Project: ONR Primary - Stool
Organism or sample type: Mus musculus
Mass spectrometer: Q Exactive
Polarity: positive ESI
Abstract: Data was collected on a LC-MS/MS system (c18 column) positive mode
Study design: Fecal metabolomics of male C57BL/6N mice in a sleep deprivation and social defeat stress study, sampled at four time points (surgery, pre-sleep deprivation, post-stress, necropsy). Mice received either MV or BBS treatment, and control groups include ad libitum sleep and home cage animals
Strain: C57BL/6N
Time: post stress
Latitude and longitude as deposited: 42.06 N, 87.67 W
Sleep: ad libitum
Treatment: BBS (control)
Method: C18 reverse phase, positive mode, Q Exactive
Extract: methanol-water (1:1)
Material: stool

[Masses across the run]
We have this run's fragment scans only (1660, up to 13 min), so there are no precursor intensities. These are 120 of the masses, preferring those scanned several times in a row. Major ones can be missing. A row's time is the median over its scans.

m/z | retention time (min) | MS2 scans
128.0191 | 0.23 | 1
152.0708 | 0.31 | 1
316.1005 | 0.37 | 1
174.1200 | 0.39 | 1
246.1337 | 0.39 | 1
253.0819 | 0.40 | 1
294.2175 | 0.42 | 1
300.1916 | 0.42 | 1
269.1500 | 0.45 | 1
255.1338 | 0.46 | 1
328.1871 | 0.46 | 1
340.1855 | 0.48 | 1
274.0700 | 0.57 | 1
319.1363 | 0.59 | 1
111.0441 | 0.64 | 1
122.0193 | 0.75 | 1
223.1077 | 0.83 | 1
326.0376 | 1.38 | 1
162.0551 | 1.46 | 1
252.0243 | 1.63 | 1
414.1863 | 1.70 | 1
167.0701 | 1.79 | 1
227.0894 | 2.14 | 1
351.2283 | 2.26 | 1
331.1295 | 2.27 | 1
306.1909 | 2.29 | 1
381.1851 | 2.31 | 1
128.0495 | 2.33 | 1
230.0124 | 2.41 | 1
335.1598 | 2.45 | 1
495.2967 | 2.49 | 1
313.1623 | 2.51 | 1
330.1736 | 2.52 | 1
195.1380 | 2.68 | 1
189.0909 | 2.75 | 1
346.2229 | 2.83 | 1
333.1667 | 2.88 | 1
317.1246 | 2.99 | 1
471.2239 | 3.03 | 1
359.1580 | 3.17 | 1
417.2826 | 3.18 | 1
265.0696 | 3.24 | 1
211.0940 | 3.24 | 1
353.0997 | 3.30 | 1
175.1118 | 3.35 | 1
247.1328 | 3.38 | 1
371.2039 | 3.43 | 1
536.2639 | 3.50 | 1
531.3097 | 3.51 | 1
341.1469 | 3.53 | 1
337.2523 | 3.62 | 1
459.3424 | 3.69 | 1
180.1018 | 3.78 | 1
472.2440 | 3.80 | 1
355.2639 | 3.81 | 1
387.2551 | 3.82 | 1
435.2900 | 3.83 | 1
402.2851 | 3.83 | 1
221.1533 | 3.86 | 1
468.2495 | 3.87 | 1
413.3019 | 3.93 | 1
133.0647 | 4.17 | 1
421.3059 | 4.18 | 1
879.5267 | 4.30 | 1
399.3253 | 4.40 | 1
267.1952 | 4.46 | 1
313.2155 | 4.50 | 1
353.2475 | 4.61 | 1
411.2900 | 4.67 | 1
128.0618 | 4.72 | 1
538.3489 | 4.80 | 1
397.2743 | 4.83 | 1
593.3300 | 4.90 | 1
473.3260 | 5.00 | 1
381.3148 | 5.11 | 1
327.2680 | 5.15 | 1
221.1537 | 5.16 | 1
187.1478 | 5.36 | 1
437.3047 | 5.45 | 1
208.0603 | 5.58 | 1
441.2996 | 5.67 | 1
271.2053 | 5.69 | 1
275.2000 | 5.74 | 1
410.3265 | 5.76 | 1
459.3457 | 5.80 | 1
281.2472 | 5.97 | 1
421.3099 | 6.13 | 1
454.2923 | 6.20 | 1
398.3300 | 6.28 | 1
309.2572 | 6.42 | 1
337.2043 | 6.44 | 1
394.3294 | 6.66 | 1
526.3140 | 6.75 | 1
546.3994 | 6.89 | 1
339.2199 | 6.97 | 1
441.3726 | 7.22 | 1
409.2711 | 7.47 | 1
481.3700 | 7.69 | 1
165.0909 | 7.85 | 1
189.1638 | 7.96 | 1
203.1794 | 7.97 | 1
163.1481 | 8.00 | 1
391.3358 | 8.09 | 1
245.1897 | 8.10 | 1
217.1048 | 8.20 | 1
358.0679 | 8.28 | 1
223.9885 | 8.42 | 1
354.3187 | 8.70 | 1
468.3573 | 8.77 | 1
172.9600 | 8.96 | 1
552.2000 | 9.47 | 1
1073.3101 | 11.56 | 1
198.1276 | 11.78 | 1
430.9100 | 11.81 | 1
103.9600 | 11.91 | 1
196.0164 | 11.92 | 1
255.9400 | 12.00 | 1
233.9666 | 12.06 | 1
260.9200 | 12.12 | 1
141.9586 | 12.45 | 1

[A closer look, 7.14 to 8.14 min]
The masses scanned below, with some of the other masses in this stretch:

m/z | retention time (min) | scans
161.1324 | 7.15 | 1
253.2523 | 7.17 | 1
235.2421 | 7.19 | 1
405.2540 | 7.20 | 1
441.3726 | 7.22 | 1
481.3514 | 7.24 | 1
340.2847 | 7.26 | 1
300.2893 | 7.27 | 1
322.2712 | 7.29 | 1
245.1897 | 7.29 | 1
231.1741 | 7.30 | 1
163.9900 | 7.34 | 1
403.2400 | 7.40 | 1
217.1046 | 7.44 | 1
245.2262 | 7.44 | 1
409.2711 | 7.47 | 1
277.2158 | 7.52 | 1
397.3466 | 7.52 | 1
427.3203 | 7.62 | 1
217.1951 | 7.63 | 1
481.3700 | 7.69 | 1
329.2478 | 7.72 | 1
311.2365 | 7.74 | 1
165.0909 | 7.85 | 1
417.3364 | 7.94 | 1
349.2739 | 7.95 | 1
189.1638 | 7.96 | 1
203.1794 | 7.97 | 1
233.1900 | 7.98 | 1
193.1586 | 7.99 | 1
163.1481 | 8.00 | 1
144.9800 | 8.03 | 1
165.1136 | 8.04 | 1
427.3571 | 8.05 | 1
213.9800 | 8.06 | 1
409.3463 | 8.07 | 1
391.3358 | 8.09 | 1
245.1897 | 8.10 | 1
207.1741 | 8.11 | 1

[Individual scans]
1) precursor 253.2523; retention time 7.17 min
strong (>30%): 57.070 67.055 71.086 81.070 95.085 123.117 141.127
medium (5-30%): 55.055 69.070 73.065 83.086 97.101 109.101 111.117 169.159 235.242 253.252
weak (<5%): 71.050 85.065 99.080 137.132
Composition C17H33O+; not identified further. Class: Fatty Acyls.
Peaks:
m/z 55.055 C4H7+
m/z 57.070 C4H9+
m/z 67.055 C5H7+
m/z 69.070 C5H9+
m/z 71.050 C4H7O+
m/z 71.086 C5H11+
m/z 73.065 C4H9O+
m/z 81.070 C6H9+
m/z 83.086 C6H11+
m/z 95.085 C7H11+
m/z 97.101 C7H13+
m/z 109.101 C8H13+
m/z 111.117 C8H15+
m/z 123.117 C9H15+
m/z 137.132 C10H17+
m/z 141.127 C9H17O+
m/z 169.159 C11H21O+ loss of C6H12
m/z 235.242 C17H31+ loss of H2O
m/z 253.252 C17H33O+ (precursor)

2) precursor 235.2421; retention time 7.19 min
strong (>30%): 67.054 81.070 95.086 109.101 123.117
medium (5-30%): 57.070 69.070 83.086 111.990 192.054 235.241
Composition C17H31+; not identified further.
Peaks:
m/z 57.070 C4H9+
m/z 67.054 C5H7+
m/z 69.070 C5H9+
m/z 81.070 C6H9+
m/z 83.086 C6H11+
m/z 95.086 C7H11+
m/z 109.101 C8H13+
m/z 123.117 C9H15+
m/z 235.241 C17H31+ (precursor)
Chance of each structure:
heptadeca-8,10-dien-7-ol, CCCCCCC=CC=CC(O)CCCCCC as [M+H-H2O]+ 9%
heptadeca-9,11-dien-8-ol, CCCCCC=CC=CC(O)CCCCCCC as [M+H-H2O]+ 9%
heptadeca-7,9-dien-6-ol, CCCCCCCC=CC=CC(O)CCCCC as [M+H-H2O]+ 9%
3Z,6Z,9Z-Heptadecatriene, CCC=CCC=CCC=CCCCCCCC as [M+H]+ 8%
not listed 65%

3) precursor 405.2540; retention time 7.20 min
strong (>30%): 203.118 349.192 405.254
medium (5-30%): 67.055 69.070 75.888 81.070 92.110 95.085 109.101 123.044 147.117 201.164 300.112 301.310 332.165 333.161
Composition C26H33N2O2+; not identified further.
Peaks:
m/z 67.055 C5H7+
m/z 69.070 C5H9+
m/z 81.070 C6H9+
m/z 95.085 C7H11+
m/z 109.101 C8H13+
m/z 123.044 C7H7O2+
m/z 147.117 C11H15+
m/z 201.164 C15H21+
m/z 203.118 C12H15N2O+
m/z 332.165 C22H22NO2+ loss of C4H11N
m/z 333.161 C21H21N2O2+ loss of C5H12
m/z 349.192 C22H25N2O2+ loss of C4H8
m/z 405.254 C26H33N2O2+ (precursor)

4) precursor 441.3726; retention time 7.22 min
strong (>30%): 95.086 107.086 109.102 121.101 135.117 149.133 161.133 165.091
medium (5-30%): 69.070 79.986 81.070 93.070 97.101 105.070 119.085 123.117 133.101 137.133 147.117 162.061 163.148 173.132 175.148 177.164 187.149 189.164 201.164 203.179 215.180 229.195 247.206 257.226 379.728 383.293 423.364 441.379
Ion C30H49O2+, likely [M+H]+ of C30H48O2; structure open. Class: Prenol lipids.
Peaks:
m/z 69.070 C5H9+
m/z 81.070 C6H9+
m/z 93.070 C7H9+
m/z 95.086 C7H11+
m/z 97.101 C7H13+
m/z 105.070 C8H9+
m/z 107.086 C8H11+
m/z 109.102 C8H13+
m/z 119.085 C9H11+
m/z 121.101 C9H13+
m/z 123.117 C9H15+
m/z 133.101 C10H13+
m/z 135.117 C10H15+
m/z 137.133 C10H17+
m/z 147.117 C11H15+
m/z 149.133 C11H17+
m/z 161.133 C12H17+
m/z 163.148 C12H19+
m/z 165.091 C10H13O2+
m/z 173.132 C13H17+
m/z 175.148 C13H19+
m/z 177.164 C13H21+
m/z 187.149 C14H19+
m/z 189.164 C14H21+
m/z 201.164 C15H21+
m/z 203.179 C15H23+
m/z 215.180 C16H23+
m/z 229.195 C17H25+
m/z 247.206 C17H27O+
m/z 257.226 C19H29+
m/z 383.293 C26H39O2+ loss of C4H10
Chance of each structure for C30H48O2 [M+H]+:
allobetulone, CC1(C)CCC23CCC4(C)C(CCC5C6(C)CCC(=O)C(C)(C)C6CCC54C)C2C1OC3 8%
Canophyllal, CC1C(=O)CCC2C1(C)CCC1C2(C)CCC2(C)C3CC(C)(C)CCC3(C=O)CCC12C 6%
not listed 86%

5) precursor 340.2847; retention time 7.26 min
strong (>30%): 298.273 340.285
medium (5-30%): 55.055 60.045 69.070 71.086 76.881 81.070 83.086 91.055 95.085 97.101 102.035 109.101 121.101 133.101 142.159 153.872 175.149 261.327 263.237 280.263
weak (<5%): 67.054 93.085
Composition C20H38NO3+; not identified further.
Peaks:
m/z 55.055 C4H7+
m/z 60.045 C2H6NO+
m/z 67.054 C5H7+
m/z 69.070 C5H9+
m/z 71.086 C5H11+
m/z 81.070 C6H9+
m/z 83.086 C6H11+
m/z 91.055 C7H7+
m/z 95.085 C7H11+
m/z 97.101 C7H13+
m/z 109.101 C8H13+
m/z 121.101 C9H13+
m/z 133.101 C10H13+
m/z 142.159 C9H20N+
m/z 263.237 C18H31O+ loss of C2H7NO2
m/z 280.263 C18H34NO+ loss of C2H4O2
m/z 298.273 C18H36NO2+ loss of C2H2O
m/z 340.285 C20H38NO3+ (precursor)

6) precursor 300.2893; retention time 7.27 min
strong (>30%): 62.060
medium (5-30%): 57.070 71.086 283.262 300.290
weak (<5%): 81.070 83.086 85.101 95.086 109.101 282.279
Neutral formula C18H37NO2 ([M+H]+); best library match Palmitoylethanolamide, SMILES CCCCCCCCCCCCCCCC(=O)NCCO. Branching and double-bond position are not determined by this spectrum.
Peaks:
m/z 57.070 C4H9+
m/z 62.060 C2H8NO+
m/z 71.086 C5H11+
m/z 81.070 C6H9+
m/z 83.086 C6H11+
m/z 85.101 C6H13+
m/z 95.086 C7H11+
m/z 109.101 C8H13+
m/z 282.279 C18H36NO+ loss of H2O
m/z 283.262 C18H35O2+ loss of NH3
m/z 300.290 C18H38NO2+ (precursor)

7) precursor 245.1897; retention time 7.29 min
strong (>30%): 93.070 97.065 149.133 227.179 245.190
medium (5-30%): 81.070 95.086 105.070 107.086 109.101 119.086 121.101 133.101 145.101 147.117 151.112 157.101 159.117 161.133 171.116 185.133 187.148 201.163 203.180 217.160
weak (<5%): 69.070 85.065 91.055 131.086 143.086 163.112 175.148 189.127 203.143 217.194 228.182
Composition C17H25O+; not identified further.
Peaks:
m/z 81.070 C6H9+
m/z 93.070 C7H9+
m/z 95.086 C7H11+
m/z 97.065 C6H9O+
m/z 105.070 C8H9+
m/z 107.086 C8H11+
m/z 109.101 C8H13+
m/z 119.086 C9H11+
m/z 121.101 C9H13+
m/z 131.086 C10H11+
m/z 133.101 C10H13+
m/z 143.086 C11H11+
m/z 145.101 C11H13+
m/z 147.117 C11H15+ loss of C6H10O
m/z 149.133 C11H17+ loss of C6H8O
m/z 151.112 C10H15O+ loss of C7H10
m/z 157.101 C12H13+ loss of C5H12O
m/z 159.117 C12H15+ loss of C5H10O
m/z 161.133 C12H17+ loss of C5H8O
m/z 171.116 C13H15+ loss of C4H10O
m/z 185.133 C14H17+ loss of C3H8O
m/z 187.148 C14H19+ loss of C3H6O
m/z 201.163 C15H21+ loss of C2H4O
m/z 203.180 C15H23+ loss of C2H2O
m/z 217.160 C15H21O+ loss of C2H4
m/z 227.179 C17H23+ loss of H2O
m/z 245.190 C17H25O+ (precursor)

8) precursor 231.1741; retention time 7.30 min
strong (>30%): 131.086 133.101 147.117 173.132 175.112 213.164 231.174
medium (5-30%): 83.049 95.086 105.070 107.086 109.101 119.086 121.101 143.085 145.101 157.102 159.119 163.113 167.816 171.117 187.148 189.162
Composition C16H23O+; not identified further.
Peaks:
m/z 83.049 C5H7O+
m/z 95.086 C7H11+
m/z 105.070 C8H9+
m/z 107.086 C8H11+
m/z 109.101 C8H13+
m/z 119.086 C9H11+
m/z 121.101 C9H13+
m/z 131.086 C10H11+
m/z 133.101 C10H13+ loss of C6H10O
m/z 143.085 C11H11+ loss of C5H12O
m/z 145.101 C11H13+ loss of C5H10O
m/z 147.117 C11H15+ loss of C5H8O
m/z 157.102 C12H13+ loss of C4H10O
m/z 171.117 C13H15+ loss of C3H8O
m/z 173.132 C13H17+ loss of C3H6O
m/z 175.112 C12H15O+ loss of C4H8
m/z 187.148 C14H19+ loss of C2H4O
m/z 213.164 C16H21+ loss of H2O
m/z 231.174 C16H23O+ (precursor)

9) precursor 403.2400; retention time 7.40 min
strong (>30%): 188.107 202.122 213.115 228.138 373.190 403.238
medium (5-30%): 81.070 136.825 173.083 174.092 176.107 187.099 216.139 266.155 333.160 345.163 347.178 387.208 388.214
Best ion formula, uncertain: C26H31N2O2+.
Peaks:
m/z 81.070 C6H9+
m/z 174.092 C11H12NO+
m/z 176.107 C11H14NO+
m/z 188.107 C12H14NO+
m/z 202.122 C13H16NO+
m/z 213.115 C14H15NO+•
m/z 216.139 C14H18NO+
m/z 228.138 C15H18NO+
m/z 266.155 C18H20NO+
m/z 333.160 C21H21N2O2+ loss of C5H10
m/z 373.190 C24H25N2O2+ loss of C2H6
m/z 387.208 C25H27N2O2+ loss of CH4
m/z 388.214 C25H28N2O2+•
m/z 403.238 C26H31N2O2+ (precursor)

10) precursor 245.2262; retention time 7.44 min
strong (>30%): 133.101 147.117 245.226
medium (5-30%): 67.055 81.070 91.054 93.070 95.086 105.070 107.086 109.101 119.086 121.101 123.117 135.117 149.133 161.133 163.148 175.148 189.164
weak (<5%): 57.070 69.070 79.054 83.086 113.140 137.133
Composition C18H29+; not identified further.
Peaks:
m/z 57.070 C4H9+
m/z 67.055 C5H7+
m/z 69.070 C5H9+
m/z 79.054 C6H7+
m/z 81.070 C6H9+
m/z 83.086 C6H11+
m/z 91.054 C7H7+
m/z 93.070 C7H9+
m/z 95.086 C7H11+
m/z 105.070 C8H9+
m/z 107.086 C8H11+
m/z 109.101 C8H13+
m/z 119.086 C9H11+
m/z 121.101 C9H13+
m/z 123.117 C9H15+
m/z 133.101 C10H13+
m/z 135.117 C10H15+
m/z 137.133 C10H17+
m/z 147.117 C11H15+ loss of C7H14
m/z 149.133 C11H17+ loss of C7H12
m/z 161.133 C12H17+ loss of C6H12
m/z 163.148 C12H19+ loss of C6H10
m/z 175.148 C13H19+ loss of C5H10
m/z 189.164 C14H21+ loss of C4H8
m/z 245.226 C18H29+ (precursor)

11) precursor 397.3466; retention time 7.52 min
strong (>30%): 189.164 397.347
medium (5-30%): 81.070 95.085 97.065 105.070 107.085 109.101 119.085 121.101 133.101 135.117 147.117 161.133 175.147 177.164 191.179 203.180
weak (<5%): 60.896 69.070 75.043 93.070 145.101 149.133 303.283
Composition C28H45O+; not identified further.
Peaks:
m/z 81.070 C6H9+
m/z 95.085 C7H11+
m/z 97.065 C6H9O+
m/z 105.070 C8H9+
m/z 107.085 C8H11+
m/z 109.101 C8H13+
m/z 119.085 C9H11+
m/z 121.101 C9H13+
m/z 133.101 C10H13+
m/z 135.117 C10H15+
m/z 147.117 C11H15+
m/z 149.133 C11H17+
m/z 161.133 C12H17+
m/z 175.147 C13H19+
m/z 177.164 C13H21+
m/z 189.164 C14H21+
m/z 191.179 C14H23+
m/z 203.180 C15H23+
m/z 397.347 C28H45O+ (precursor)

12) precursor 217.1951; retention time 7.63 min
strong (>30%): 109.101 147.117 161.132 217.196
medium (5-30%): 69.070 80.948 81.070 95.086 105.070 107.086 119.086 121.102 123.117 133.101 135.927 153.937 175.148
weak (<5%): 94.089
Composition C16H25+; not identified further.
Peaks:
m/z 69.070 C5H9+
m/z 81.070 C6H9+
m/z 95.086 C7H11+
m/z 105.070 C8H9+
m/z 107.086 C8H11+
m/z 109.101 C8H13+
m/z 119.086 C9H11+ loss of C7H14
m/z 121.102 C9H13+ loss of C7H12
m/z 123.117 C9H15+ loss of C7H10
m/z 133.101 C10H13+ loss of C6H12
m/z 147.117 C11H15+ loss of C5H10
m/z 161.132 C12H17+ loss of C4H8
m/z 175.148 C13H19+ loss of C3H6
m/z 217.196 C16H25+ (precursor)

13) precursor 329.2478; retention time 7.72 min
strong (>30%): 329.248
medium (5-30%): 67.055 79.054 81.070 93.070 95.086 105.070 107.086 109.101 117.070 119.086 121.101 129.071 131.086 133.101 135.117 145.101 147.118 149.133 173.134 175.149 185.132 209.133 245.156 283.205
Composition C22H33O2+; not identified further.
Peaks:
m/z 67.055 C5H7+
m/z 79.054 C6H7+
m/z 81.070 C6H9+
m/z 93.070 C7H9+
m/z 95.086 C7H11+
m/z 105.070 C8H9+
m/z 107.086 C8H11+
m/z 109.101 C8H13+
m/z 117.070 C9H9+
m/z 119.086 C9H11+
m/z 121.101 C9H13+
m/z 129.071 C10H9+
m/z 131.086 C10H11+
m/z 133.101 C10H13+
m/z 135.117 C10H15+
m/z 145.101 C11H13+
m/z 149.133 C11H17+
m/z 185.132 C14H17+
m/z 283.205 C20H27O+ loss of C2H6O
m/z 329.248 C22H33O2+ (precursor)

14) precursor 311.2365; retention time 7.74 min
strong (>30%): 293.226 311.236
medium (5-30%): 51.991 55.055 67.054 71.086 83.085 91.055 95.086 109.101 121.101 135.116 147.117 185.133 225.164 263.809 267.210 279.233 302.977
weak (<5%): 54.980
Composition C22H31O+; not identified further.
Peaks:
m/z 55.055 C4H7+
m/z 67.054 C5H7+
m/z 71.086 C5H11+
m/z 83.085 C6H11+
m/z 91.055 C7H7+
m/z 95.086 C7H11+
m/z 109.101 C8H13+
m/z 121.101 C9H13+
m/z 135.116 C10H15+
m/z 147.117 C11H15+
m/z 185.133 C14H17+
m/z 225.164 C17H21+ loss of C5H10O
m/z 267.210 C20H27+ loss of C2H4O
m/z 293.226 C22H29+ loss of H2O
m/z 311.236 C22H31O+ (precursor)

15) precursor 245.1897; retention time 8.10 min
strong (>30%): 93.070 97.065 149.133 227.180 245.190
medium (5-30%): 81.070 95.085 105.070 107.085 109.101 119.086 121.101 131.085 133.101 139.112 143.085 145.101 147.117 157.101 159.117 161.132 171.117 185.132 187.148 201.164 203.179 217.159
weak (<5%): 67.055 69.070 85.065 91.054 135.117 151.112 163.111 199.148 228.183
Level 3: related to the [M+H-H2O]+ ion of Dehydroepiandrosterone, CC12CCC3C(CC=C4CC(O)CCC43C)C1CCC2=O, with -C2H2 (-26.0157 Da). That gives C17H25O+. The scaffold is a hypothesis.
Peaks:
m/z 67.055 C5H7+
m/z 69.070 C5H9+
m/z 81.070 C6H9+
m/z 93.070 C7H9+
m/z 95.085 C7H11+
m/z 97.065 C6H9O+
m/z 105.070 C8H9+
m/z 107.085 C8H11+
m/z 109.101 C8H13+
m/z 119.086 C9H11+
m/z 121.101 C9H13+
m/z 131.085 C10H11+
m/z 133.101 C10H13+
m/z 135.117 C10H15+
m/z 143.085 C11H11+
m/z 145.101 C11H13+
m/z 147.117 C11H15+ loss of C6H10O
m/z 149.133 C11H17+ loss of C6H8O
m/z 151.112 C10H15O+ loss of C7H10
m/z 157.101 C12H13+ loss of C5H12O
m/z 159.117 C12H15+ loss of C5H10O
m/z 161.132 C12H17+ loss of C5H8O
m/z 163.111 C11H15O+ loss of C6H10
m/z 171.117 C13H15+ loss of C4H10O
m/z 185.132 C14H17+ loss of C3H8O
m/z 187.148 C14H19+ loss of C3H6O
m/z 199.148 C15H19+ loss of C2H6O
m/z 201.164 C15H21+ loss of C2H4O
m/z 203.179 C15H23+ loss of C2H2O
m/z 227.180 C17H23+ loss of H2O
m/z 245.190 C17H25O+ (precursor)

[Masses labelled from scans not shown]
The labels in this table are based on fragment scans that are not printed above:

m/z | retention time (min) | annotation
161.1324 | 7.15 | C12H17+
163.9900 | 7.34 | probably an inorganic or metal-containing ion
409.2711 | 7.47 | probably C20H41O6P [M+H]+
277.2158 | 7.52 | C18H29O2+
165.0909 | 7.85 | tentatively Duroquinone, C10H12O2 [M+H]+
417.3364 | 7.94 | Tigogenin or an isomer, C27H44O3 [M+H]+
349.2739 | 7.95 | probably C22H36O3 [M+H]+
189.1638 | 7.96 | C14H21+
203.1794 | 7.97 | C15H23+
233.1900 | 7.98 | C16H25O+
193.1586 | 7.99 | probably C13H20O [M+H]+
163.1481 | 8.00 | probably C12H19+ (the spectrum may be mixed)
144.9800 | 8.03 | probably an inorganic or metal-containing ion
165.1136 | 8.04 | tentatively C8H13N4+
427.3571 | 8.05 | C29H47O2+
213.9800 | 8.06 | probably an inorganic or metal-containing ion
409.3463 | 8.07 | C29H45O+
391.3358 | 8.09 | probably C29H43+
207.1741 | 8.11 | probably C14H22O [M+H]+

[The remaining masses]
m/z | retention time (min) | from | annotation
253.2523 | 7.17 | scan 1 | C17H33O+
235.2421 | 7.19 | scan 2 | C17H31+
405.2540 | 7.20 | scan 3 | C26H33N2O2+
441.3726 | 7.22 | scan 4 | probably C30H48O2 [M+H]+
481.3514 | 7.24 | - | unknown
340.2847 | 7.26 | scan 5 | C20H38NO3+
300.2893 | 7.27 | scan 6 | putatively Palmitoylethanolamide or an isomer, C18H37NO2 [M+H]+
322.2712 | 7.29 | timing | probably [M+Na]+ of the molecule that gives 300.2893 (putatively Palmitoylethanolamide or an isomer)
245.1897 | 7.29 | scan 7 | C17H25O+
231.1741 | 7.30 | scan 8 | C16H23O+
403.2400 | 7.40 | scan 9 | tentatively C26H31N2O2+
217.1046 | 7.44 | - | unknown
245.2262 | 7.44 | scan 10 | C18H29+
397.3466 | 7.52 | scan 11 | C28H45O+
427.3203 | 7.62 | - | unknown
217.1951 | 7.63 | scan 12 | C16H25+
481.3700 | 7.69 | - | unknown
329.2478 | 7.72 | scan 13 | C22H33O2+
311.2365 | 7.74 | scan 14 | C22H31O+
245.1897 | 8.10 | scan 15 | C17H25O+

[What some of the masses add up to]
- At 7.27 min, 2 masses probably come from one molecule, putatively Palmitoylethanolamide or an isomer (C18H37NO2): 300.2893 [M+H]+ and 322.2712 [M+Na]+.